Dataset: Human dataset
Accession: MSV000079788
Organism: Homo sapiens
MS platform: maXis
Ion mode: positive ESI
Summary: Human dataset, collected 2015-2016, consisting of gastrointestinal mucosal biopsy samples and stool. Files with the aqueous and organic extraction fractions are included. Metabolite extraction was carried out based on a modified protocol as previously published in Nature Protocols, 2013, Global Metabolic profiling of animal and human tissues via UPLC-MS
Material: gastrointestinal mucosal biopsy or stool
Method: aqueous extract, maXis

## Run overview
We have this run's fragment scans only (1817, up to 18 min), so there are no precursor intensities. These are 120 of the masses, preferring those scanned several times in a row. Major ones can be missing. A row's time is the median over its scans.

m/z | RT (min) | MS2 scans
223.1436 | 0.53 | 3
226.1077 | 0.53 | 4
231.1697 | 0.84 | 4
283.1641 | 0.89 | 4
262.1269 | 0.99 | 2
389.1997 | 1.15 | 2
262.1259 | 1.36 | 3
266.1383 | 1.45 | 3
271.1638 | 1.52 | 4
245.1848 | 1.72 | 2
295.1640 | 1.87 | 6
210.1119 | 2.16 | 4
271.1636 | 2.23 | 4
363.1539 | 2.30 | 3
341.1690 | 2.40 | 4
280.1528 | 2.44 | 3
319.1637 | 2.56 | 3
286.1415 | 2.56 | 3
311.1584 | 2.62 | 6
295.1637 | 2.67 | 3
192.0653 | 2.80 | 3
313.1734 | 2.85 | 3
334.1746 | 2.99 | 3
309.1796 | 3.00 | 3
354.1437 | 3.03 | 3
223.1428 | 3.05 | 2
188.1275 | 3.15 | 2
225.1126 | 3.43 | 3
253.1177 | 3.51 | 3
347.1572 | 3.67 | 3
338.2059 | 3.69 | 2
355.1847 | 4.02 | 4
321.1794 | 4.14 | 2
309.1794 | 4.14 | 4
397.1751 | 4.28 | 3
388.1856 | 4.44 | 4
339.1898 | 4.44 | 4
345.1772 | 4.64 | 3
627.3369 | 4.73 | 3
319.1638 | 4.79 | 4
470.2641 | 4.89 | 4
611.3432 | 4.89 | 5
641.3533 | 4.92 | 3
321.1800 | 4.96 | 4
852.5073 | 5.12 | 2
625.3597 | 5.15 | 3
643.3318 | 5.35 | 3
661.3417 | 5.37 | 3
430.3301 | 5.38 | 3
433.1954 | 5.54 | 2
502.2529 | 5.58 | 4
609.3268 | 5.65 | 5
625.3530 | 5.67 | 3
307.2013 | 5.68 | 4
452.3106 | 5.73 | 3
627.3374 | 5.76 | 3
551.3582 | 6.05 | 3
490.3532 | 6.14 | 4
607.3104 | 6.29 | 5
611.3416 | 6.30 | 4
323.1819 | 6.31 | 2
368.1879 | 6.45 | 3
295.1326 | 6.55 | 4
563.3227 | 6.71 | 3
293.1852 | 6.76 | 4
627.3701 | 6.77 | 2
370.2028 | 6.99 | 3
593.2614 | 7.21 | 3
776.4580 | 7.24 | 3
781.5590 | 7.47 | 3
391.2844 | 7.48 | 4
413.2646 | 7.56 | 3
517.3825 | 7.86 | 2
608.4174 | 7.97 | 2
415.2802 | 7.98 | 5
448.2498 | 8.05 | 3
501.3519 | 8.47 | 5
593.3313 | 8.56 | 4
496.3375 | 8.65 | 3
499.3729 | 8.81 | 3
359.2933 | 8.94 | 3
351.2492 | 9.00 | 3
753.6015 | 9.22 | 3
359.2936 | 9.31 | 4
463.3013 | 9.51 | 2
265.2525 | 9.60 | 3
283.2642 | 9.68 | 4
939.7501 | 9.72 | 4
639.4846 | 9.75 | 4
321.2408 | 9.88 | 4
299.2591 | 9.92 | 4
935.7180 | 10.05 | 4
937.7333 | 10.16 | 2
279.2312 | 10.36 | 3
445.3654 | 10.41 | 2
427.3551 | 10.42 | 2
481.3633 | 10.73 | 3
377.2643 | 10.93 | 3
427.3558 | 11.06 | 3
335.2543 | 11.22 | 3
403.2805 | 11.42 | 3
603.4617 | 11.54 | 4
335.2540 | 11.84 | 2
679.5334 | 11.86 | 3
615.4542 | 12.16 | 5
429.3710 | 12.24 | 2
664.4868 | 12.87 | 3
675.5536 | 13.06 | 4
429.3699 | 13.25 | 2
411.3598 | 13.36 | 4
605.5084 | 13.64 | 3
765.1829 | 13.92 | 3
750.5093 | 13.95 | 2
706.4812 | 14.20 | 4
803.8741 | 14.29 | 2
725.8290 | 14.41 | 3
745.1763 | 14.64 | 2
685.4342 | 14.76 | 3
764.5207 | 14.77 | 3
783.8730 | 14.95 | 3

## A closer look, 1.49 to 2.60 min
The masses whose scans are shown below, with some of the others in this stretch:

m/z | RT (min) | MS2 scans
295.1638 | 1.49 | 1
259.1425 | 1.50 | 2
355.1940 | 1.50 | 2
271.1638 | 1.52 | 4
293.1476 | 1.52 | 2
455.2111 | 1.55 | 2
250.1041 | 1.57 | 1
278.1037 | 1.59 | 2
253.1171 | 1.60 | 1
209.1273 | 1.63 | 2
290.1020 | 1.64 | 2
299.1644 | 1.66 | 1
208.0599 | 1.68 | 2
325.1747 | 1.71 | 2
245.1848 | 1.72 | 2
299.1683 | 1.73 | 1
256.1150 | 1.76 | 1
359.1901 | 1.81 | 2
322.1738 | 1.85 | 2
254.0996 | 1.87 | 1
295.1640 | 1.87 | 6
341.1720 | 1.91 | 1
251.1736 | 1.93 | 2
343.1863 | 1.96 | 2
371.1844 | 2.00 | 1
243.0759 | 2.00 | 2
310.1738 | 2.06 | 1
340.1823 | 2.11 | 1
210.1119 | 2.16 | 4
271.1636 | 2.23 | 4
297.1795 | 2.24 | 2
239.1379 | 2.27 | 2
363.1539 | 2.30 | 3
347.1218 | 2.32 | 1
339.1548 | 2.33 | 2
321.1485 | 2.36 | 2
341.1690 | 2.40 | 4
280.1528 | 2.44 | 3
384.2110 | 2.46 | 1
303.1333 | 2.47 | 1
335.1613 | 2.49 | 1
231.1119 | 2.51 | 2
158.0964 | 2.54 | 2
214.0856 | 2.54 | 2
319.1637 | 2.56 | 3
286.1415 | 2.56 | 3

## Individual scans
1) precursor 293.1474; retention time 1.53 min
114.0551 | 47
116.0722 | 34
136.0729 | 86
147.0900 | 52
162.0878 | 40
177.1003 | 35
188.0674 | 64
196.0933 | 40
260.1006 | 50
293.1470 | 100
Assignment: Ion formula probably C15H21N2O4+. This scan alone may not settle the call.

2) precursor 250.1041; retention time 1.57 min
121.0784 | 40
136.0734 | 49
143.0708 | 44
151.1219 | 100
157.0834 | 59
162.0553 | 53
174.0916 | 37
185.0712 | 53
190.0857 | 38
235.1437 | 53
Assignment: By mass alone: 143.0708 C7H11O3+.

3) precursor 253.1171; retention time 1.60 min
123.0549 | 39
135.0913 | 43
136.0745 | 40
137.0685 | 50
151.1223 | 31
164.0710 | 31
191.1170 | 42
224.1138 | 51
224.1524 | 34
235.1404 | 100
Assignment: By mass alone: 151.1223 C9H15N2+, 135.0913 C8H11N2+.

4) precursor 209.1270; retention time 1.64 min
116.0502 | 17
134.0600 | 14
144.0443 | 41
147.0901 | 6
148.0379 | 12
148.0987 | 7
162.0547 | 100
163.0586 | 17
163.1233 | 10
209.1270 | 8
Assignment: Ion formula C11H17N2O2+; adduct and structure open. This scan alone may not settle the call. Much of the strong signal is not assigned to this ion.

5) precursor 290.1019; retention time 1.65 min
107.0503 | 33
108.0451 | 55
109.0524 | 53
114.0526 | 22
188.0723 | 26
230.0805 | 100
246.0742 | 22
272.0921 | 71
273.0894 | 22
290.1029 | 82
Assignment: Ion formula probably C15H16NO5+. This scan alone may not settle the call.

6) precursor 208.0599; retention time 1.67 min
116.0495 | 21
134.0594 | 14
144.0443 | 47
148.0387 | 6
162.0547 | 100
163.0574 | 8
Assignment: Ion C10H10NO4+, likely [M+H]+ of C10H9NO4; structure open.
Structure candidates for C10H9NO4 [M+H]+, most likely first: 2-(7-hydroxy-2-oxo-1,3-dihydroindol-3-yl)acetic acid, O=C(O)CC1C(=O)Nc2c(O)cccc21: 0.14; 2-(6-hydroxy-2-oxo-1,3-dihydroindol-3-yl)acetic acid, O=C(O)CC1C(=O)Nc2cc(O)ccc21: 0.05; 2-(5-hydroxy-2-oxo-1,3-dihydroindol-3-yl)acetic acid, O=C(O)CC1C(=O)Nc2ccc(O)cc21 (in silico): 0.03; not listed: 0.78
Peak formulas, by exact mass: 116.0495 C8H6N+; 134.0594 C8H8NO+; 144.0443 C9H6NO+; 148.0387 C8H6NO2+; 162.0547 C9H8NO2+

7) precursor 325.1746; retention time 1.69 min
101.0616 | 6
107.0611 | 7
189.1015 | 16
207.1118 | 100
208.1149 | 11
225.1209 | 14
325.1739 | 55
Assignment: Ion formula probably C16H25N2O5+. This scan alone may not settle the call.
Peak formulas, by exact mass: 107.0611 C6H7N2+; 189.1015 C11H13N2O+; 207.1118 C11H15N2O2+; 325.1739 C16H25N2O5+ precursor

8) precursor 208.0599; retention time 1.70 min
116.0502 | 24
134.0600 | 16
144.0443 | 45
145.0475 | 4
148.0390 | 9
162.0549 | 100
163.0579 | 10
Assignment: Ion C10H10NO4+, likely [M+H]+ of C10H9NO4; structure open.
Structure candidates for C10H9NO4 [M+H]+, most likely first: 2-(7-hydroxy-2-oxo-1,3-dihydroindol-3-yl)acetic acid, O=C(O)CC1C(=O)Nc2c(O)cccc21: 0.14; 2-(6-hydroxy-2-oxo-1,3-dihydroindol-3-yl)acetic acid, O=C(O)CC1C(=O)Nc2cc(O)ccc21: 0.05; 2-(5-hydroxy-2-oxo-1,3-dihydroindol-3-yl)acetic acid, O=C(O)CC1C(=O)Nc2ccc(O)cc21 (in silico): 0.03; not listed: 0.78
Peak formulas, by exact mass: 116.0502 C8H6N+; 134.0600 C8H8NO+; 144.0443 C9H6NO+; 148.0390 C8H6NO2+; 162.0549 C9H8NO2+

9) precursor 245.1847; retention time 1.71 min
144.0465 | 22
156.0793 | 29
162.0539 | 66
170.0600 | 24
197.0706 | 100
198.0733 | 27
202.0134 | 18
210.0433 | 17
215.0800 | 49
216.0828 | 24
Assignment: Unknown.

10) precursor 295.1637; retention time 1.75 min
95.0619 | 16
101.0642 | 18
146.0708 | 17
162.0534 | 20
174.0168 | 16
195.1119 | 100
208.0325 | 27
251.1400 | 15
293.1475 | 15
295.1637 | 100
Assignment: Ion formula probably C15H23N2O4+. This scan alone may not settle the call.

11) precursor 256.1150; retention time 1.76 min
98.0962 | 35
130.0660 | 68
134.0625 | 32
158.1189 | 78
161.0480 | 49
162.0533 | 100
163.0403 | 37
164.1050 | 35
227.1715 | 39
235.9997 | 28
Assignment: By mass alone: 130.0660 C9H8N+, 98.0962 C6H12N+. Possible markers: 130.0660 (indole methylene).

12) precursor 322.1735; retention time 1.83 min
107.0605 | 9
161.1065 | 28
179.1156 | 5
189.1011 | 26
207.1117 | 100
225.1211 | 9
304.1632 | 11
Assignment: Mass differences fit H2O to 304.1632. By mass alone: 161.1065 C10H13N2+. Candidate ion formulas, none certain: C16H24N3O4+, score 0.18.

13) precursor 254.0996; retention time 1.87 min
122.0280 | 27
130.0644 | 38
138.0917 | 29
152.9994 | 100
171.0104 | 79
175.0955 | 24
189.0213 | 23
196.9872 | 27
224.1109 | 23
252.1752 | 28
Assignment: By mass alone: 138.0917 C8H12NO+, 130.0644 C9H8N+. Possible markers: 130.0644 (indole methylene).

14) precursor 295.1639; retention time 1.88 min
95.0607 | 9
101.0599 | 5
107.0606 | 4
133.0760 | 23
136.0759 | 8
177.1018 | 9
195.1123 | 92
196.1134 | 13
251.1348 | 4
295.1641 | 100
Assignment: Ion formula C15H23N2O4+; adduct and structure open.
Peak formulas, by exact mass: 95.0607 C5H7N2+; 101.0599 C5H9O2+; 107.0606 C6H7N2+; 133.0760 C8H9N2+; 136.0759 C8H10NO+; 177.1018 C10H13N2O+; 195.1123 C10H15N2O2+; 295.1641 C15H23N2O4+ precursor

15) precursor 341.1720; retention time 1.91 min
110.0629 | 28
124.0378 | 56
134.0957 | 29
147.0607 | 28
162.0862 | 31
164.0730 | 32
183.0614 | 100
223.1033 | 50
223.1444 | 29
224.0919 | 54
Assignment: By mass alone: 134.0957 C9H12N+.

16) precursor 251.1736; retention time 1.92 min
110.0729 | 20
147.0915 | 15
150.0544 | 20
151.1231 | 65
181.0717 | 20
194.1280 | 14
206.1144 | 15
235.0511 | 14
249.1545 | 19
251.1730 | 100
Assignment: By mass alone: 151.1231 C9H15N2+, 147.0915 C9H11N2+.

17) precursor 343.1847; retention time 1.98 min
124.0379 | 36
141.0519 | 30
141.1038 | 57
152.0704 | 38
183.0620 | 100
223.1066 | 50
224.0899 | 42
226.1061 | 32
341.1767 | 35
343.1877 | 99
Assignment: Unassigned.

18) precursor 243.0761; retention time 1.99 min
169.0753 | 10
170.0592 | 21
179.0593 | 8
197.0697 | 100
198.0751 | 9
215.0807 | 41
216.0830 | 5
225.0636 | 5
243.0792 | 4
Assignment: Ion C13H11N2O3+, likely [M+H]+ of C13H10N2O3; structure open.
Structure candidates for C13H10N2O3 [M+H]+, most likely first: Cc1nc(C(=O)O)cc2c1[nH]c1ccc(O)cc12 (in silico): 0.08; 5-(6-hydroxy-1H-indol-3-yl)-1H-pyrrole-2-carboxylic acid, O=C(O)c1ccc(-c2c[nH]c3cc(O)ccc23)[nH]1: 0.04; Cc1nc(C(=O)O)cc2c1[nH]c1cc(O)ccc12 (in silico): 0.03; 5-(4-hydroxy-1H-indol-3-yl)-1H-pyrrole-2-carboxylic acid, O=C(O)c1ccc(-c2c[nH]c3cccc(O)c23)[nH]1: 0.03; not listed: 0.82
Peak formulas, by exact mass: 169.0753 C11H9N2+; 170.0592 C11H8NO+; 179.0593 C12H7N2+; 197.0697 C12H9N2O+; 215.0807 C12H11N2O2+

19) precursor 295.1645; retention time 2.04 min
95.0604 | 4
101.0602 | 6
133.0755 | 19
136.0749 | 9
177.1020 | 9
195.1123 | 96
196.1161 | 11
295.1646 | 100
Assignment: Ion formula probably C15H23N2O4+.
Peak formulas, by exact mass: 95.0604 C5H7N2+; 101.0602 C5H9O2+; 133.0755 C8H9N2+; 136.0749 C8H10NO+; 177.1020 C10H13N2O+; 195.1123 C10H15N2O2+; 295.1646 C15H23N2O4+ precursor

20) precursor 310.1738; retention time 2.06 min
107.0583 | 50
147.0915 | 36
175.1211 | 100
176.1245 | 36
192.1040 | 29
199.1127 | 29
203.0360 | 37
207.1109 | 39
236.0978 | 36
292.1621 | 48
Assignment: Ion formula probably C15H24N3O4+. The call may need more than this one scan. Much of the strong signal is not assigned to this ion.

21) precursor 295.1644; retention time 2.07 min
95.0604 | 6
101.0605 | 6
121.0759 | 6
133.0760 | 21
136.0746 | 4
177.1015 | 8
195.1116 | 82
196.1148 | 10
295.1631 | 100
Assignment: Ion formula C15H23N2O4+; adduct and structure open.
Peak formulas, by exact mass: 95.0604 C5H7N2+; 101.0605 C5H9O2+; 121.0759 C7H9N2+; 133.0760 C8H9N2+; 136.0746 C8H10NO+; 177.1015 C10H13N2O+; 195.1116 C10H15N2O2+; 295.1631 C15H23N2O4+ precursor

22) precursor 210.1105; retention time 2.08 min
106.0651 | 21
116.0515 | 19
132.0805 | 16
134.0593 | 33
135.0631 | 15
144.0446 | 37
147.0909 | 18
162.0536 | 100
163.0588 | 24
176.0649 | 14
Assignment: Ion formula probably C11H16NO3+. This scan alone may not settle the call.

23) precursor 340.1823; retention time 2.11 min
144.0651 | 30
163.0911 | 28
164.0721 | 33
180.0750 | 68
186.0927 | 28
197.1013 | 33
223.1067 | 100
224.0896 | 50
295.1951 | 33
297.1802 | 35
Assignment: By mass alone: 144.0651 C6H10NO3+.

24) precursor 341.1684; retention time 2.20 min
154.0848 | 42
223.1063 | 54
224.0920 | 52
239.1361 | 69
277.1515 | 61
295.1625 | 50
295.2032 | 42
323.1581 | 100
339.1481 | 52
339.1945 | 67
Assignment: Mass differences fit H2O to 323.1581, CH2O2 to 295.1625, CH2O2 + H2O to 277.1515.

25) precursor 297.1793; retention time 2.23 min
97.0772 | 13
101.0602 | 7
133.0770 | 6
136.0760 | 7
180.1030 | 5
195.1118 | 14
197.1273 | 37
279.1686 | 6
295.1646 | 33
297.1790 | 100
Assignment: Ion formula probably C15H25N2O4+.
Peak formulas, by exact mass: 101.0602 C5H9O2+; 136.0760 C8H10NO+; 180.1030 C10H14NO2+; 195.1118 C10H15N2O2+; 197.1273 C10H17N2O2+; 279.1686 C15H23N2O3+; 297.1790 C15H25N2O4+ precursor

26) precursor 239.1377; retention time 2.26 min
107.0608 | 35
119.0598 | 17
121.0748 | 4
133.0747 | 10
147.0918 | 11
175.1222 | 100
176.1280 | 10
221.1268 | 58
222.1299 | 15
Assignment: Ion C12H19N2O3+, likely [M+H]+ of C12H18N2O3; structure open.
Peak formulas, by exact mass: 107.0608 C6H7N2+; 119.0598 C7H7N2+; 121.0748 C7H9N2+; 147.0918 C9H11N2+; 175.1222 C11H15N2+; 221.1268 C12H17N2O2+

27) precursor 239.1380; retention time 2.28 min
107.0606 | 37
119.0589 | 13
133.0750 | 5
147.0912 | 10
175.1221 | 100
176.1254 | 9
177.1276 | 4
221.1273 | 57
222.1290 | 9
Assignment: Ion C12H19N2O3+, likely [M+H]+ of C12H18N2O3; structure open.
Peak formulas, by exact mass: 107.0606 C6H7N2+; 133.0750 C8H9N2+; 147.0912 C9H11N2+; 175.1221 C11H15N2+; 221.1273 C12H17N2O2+

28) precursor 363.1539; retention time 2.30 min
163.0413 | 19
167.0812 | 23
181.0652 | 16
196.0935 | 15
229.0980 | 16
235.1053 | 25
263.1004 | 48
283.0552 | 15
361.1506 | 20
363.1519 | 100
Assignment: Not annotated.

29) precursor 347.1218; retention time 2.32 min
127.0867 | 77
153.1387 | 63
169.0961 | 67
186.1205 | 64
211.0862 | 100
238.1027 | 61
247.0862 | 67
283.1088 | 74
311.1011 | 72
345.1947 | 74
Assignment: Ion formula probably C17H19N2O6+. This scan alone may not settle the call.

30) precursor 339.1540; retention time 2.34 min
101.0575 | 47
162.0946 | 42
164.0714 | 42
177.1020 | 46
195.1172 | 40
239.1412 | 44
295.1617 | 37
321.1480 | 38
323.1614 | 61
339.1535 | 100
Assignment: Ion formula probably C16H23N2O6+.

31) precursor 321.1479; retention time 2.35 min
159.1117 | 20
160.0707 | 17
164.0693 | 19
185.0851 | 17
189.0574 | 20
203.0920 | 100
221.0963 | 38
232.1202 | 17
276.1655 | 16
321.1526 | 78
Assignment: Not annotated.

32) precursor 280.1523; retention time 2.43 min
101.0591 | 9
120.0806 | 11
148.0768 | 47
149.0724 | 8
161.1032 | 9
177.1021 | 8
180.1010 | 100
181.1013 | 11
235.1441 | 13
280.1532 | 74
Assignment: Ion formula C15H22NO4+; adduct and structure open. This scan alone may not settle the call.
Peak formulas, by exact mass: 101.0591 C5H9O2+; 120.0806 C8H10N+; 180.1010 C10H14NO2+; 181.1013 C14H13+; 280.1532 C15H22NO4+ precursor

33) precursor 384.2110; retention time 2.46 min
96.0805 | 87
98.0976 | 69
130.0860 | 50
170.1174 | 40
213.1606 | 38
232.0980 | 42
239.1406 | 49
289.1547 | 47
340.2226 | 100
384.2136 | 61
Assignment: Mass differences fit CO2 to 340.2226. By mass alone: 96.0805 C6H10N+.

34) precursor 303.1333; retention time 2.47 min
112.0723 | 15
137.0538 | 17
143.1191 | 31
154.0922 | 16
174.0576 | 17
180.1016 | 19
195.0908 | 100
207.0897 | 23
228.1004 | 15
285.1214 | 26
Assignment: Ion formula probably C16H19N2O4+.
Peak formulas, by exact mass: 180.1016 C10H14NO2+; 195.0908 C13H11N2+; 207.0897 C11H13NO3+•; 228.1004 C14H14NO2+; 285.1214 C16H17N2O3+

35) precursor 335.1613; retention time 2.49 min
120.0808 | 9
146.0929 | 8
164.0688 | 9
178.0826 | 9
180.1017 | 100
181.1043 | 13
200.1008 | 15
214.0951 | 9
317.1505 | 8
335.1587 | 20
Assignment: By mass alone: 120.0808 C8H10N+.

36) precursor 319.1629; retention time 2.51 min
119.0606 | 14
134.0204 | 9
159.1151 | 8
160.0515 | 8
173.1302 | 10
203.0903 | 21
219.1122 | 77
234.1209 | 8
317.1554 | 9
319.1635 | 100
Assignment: Ion formula probably C17H23N2O4+. This scan alone may not settle the call.
Peak formulas, by exact mass: 119.0606 C7H7N2+; 160.0515 C10H8O2+•; 219.1122 C12H15N2O2+; 319.1635 C17H23N2O4+ precursor

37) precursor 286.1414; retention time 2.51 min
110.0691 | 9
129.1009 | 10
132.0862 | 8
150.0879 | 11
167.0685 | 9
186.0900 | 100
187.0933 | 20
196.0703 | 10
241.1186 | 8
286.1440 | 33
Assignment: Ion formula probably C17H20NO3+. This scan alone may not settle the call.
Peak formulas, by exact mass: 186.0900 C12H12NO+; 286.1440 C17H20NO3+ precursor

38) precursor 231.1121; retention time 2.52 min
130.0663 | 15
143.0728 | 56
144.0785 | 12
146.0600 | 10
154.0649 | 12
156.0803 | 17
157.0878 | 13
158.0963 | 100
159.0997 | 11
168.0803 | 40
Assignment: [M+H]+ of Tetrahydroharman-3-carboxylic acid (C13H14N2O2); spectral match. CC1NC(C(=O)O)Cc2c1[nH]c1ccccc21.
Peak formulas, by exact mass: 143.0728 C10H9N+•; 146.0600 C9H8NO+; 154.0649 C11H8N+; 156.0803 C11H10N+; 157.0878 C11H11N+•; 158.0963 C11H12N+; 168.0803 C12H10N+

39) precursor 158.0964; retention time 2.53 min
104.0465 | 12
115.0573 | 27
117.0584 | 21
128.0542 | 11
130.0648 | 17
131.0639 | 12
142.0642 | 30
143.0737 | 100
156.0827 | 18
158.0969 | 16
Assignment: Ion C11H12N+, likely [M+H]+ of C11H11N; structure open. This scan alone may not settle the call.
Structure candidates for C11H11N [M+H]+, most likely first: 2,6-Dimethylquinoline, Cc1ccc2nc(C)ccc2c1: 0.21; not listed: 0.79
Peak formulas, by exact mass: 130.0648 C9H8N+; 142.0642 C10H8N+; 143.0737 C10H9N+•; 158.0969 C11H12N+ precursor

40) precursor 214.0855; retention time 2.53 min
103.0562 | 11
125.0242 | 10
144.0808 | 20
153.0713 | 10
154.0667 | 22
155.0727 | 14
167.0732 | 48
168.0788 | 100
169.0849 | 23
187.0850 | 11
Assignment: Appears at about the same time as scan 38, and together they fit one molecule, C13H14N2O2, as [M+H]+ there and [M+H-NH3]+ here. The ion is then C13H12NO2+.

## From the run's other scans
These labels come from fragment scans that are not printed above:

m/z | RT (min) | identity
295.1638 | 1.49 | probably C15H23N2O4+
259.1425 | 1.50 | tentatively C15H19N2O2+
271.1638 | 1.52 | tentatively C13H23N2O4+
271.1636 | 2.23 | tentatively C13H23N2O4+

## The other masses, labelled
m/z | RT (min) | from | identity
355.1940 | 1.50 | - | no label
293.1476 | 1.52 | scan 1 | tentatively C15H21N2O4+
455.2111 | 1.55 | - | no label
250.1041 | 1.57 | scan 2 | no label
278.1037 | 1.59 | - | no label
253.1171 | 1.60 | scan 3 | no label
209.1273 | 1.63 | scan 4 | probably C11H17N2O2+ (the spectrum may be mixed)
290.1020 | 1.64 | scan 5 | tentatively C15H16NO5+
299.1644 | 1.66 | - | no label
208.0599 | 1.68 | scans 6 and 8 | probably C10H9NO4 [M+H]+
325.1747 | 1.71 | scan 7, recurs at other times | tentatively C16H25N2O5+ (perhaps background, or a peak's tail)
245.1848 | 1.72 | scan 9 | no label
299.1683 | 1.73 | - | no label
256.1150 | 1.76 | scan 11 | no label
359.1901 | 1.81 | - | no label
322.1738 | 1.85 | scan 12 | no label
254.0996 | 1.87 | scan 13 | no label
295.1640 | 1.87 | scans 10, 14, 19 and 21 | tentatively C15H23N2O4+
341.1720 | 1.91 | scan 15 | no label
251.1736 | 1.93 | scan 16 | no label
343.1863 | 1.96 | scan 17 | no label
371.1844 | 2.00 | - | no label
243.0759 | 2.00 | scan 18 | probably C13H10N2O3 [M+H]+
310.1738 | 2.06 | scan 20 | tentatively C15H24N3O4+ (the spectrum may be mixed)
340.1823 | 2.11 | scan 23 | no label
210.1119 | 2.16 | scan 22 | tentatively C11H16NO3+
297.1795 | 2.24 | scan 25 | tentatively C15H25N2O4+
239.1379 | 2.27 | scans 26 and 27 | probably C12H18N2O3 [M+H]+
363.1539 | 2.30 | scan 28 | no label
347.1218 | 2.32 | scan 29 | tentatively C17H19N2O6+
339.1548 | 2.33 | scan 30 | tentatively C16H23N2O6+
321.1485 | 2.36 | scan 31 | no label
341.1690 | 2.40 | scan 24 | no label
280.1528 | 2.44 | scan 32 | probably C15H22NO4+
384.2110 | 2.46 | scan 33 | no label
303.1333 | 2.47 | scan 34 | tentatively C16H19N2O4+
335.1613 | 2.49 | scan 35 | no label
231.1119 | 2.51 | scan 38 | putatively Tetrahydroharman-3-carboxylic acid, C13H14N2O2 [M+H]+
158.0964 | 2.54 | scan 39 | probably C11H11N [M+H]+
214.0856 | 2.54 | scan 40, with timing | probably [M+H-NH3]+ of the molecule that gives 231.1119 (putatively Tetrahydroharman-3-carboxylic acid)
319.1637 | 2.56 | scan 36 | tentatively C17H23N2O4+
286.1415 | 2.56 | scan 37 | tentatively C17H20NO3+

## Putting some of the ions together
- At 2.51 min, 2 masses probably come from one molecule, putatively Tetrahydroharman-3-carboxylic acid (C13H14N2O2): 231.1119 [M+H]+ and 214.0856 [M+H-NH3]+.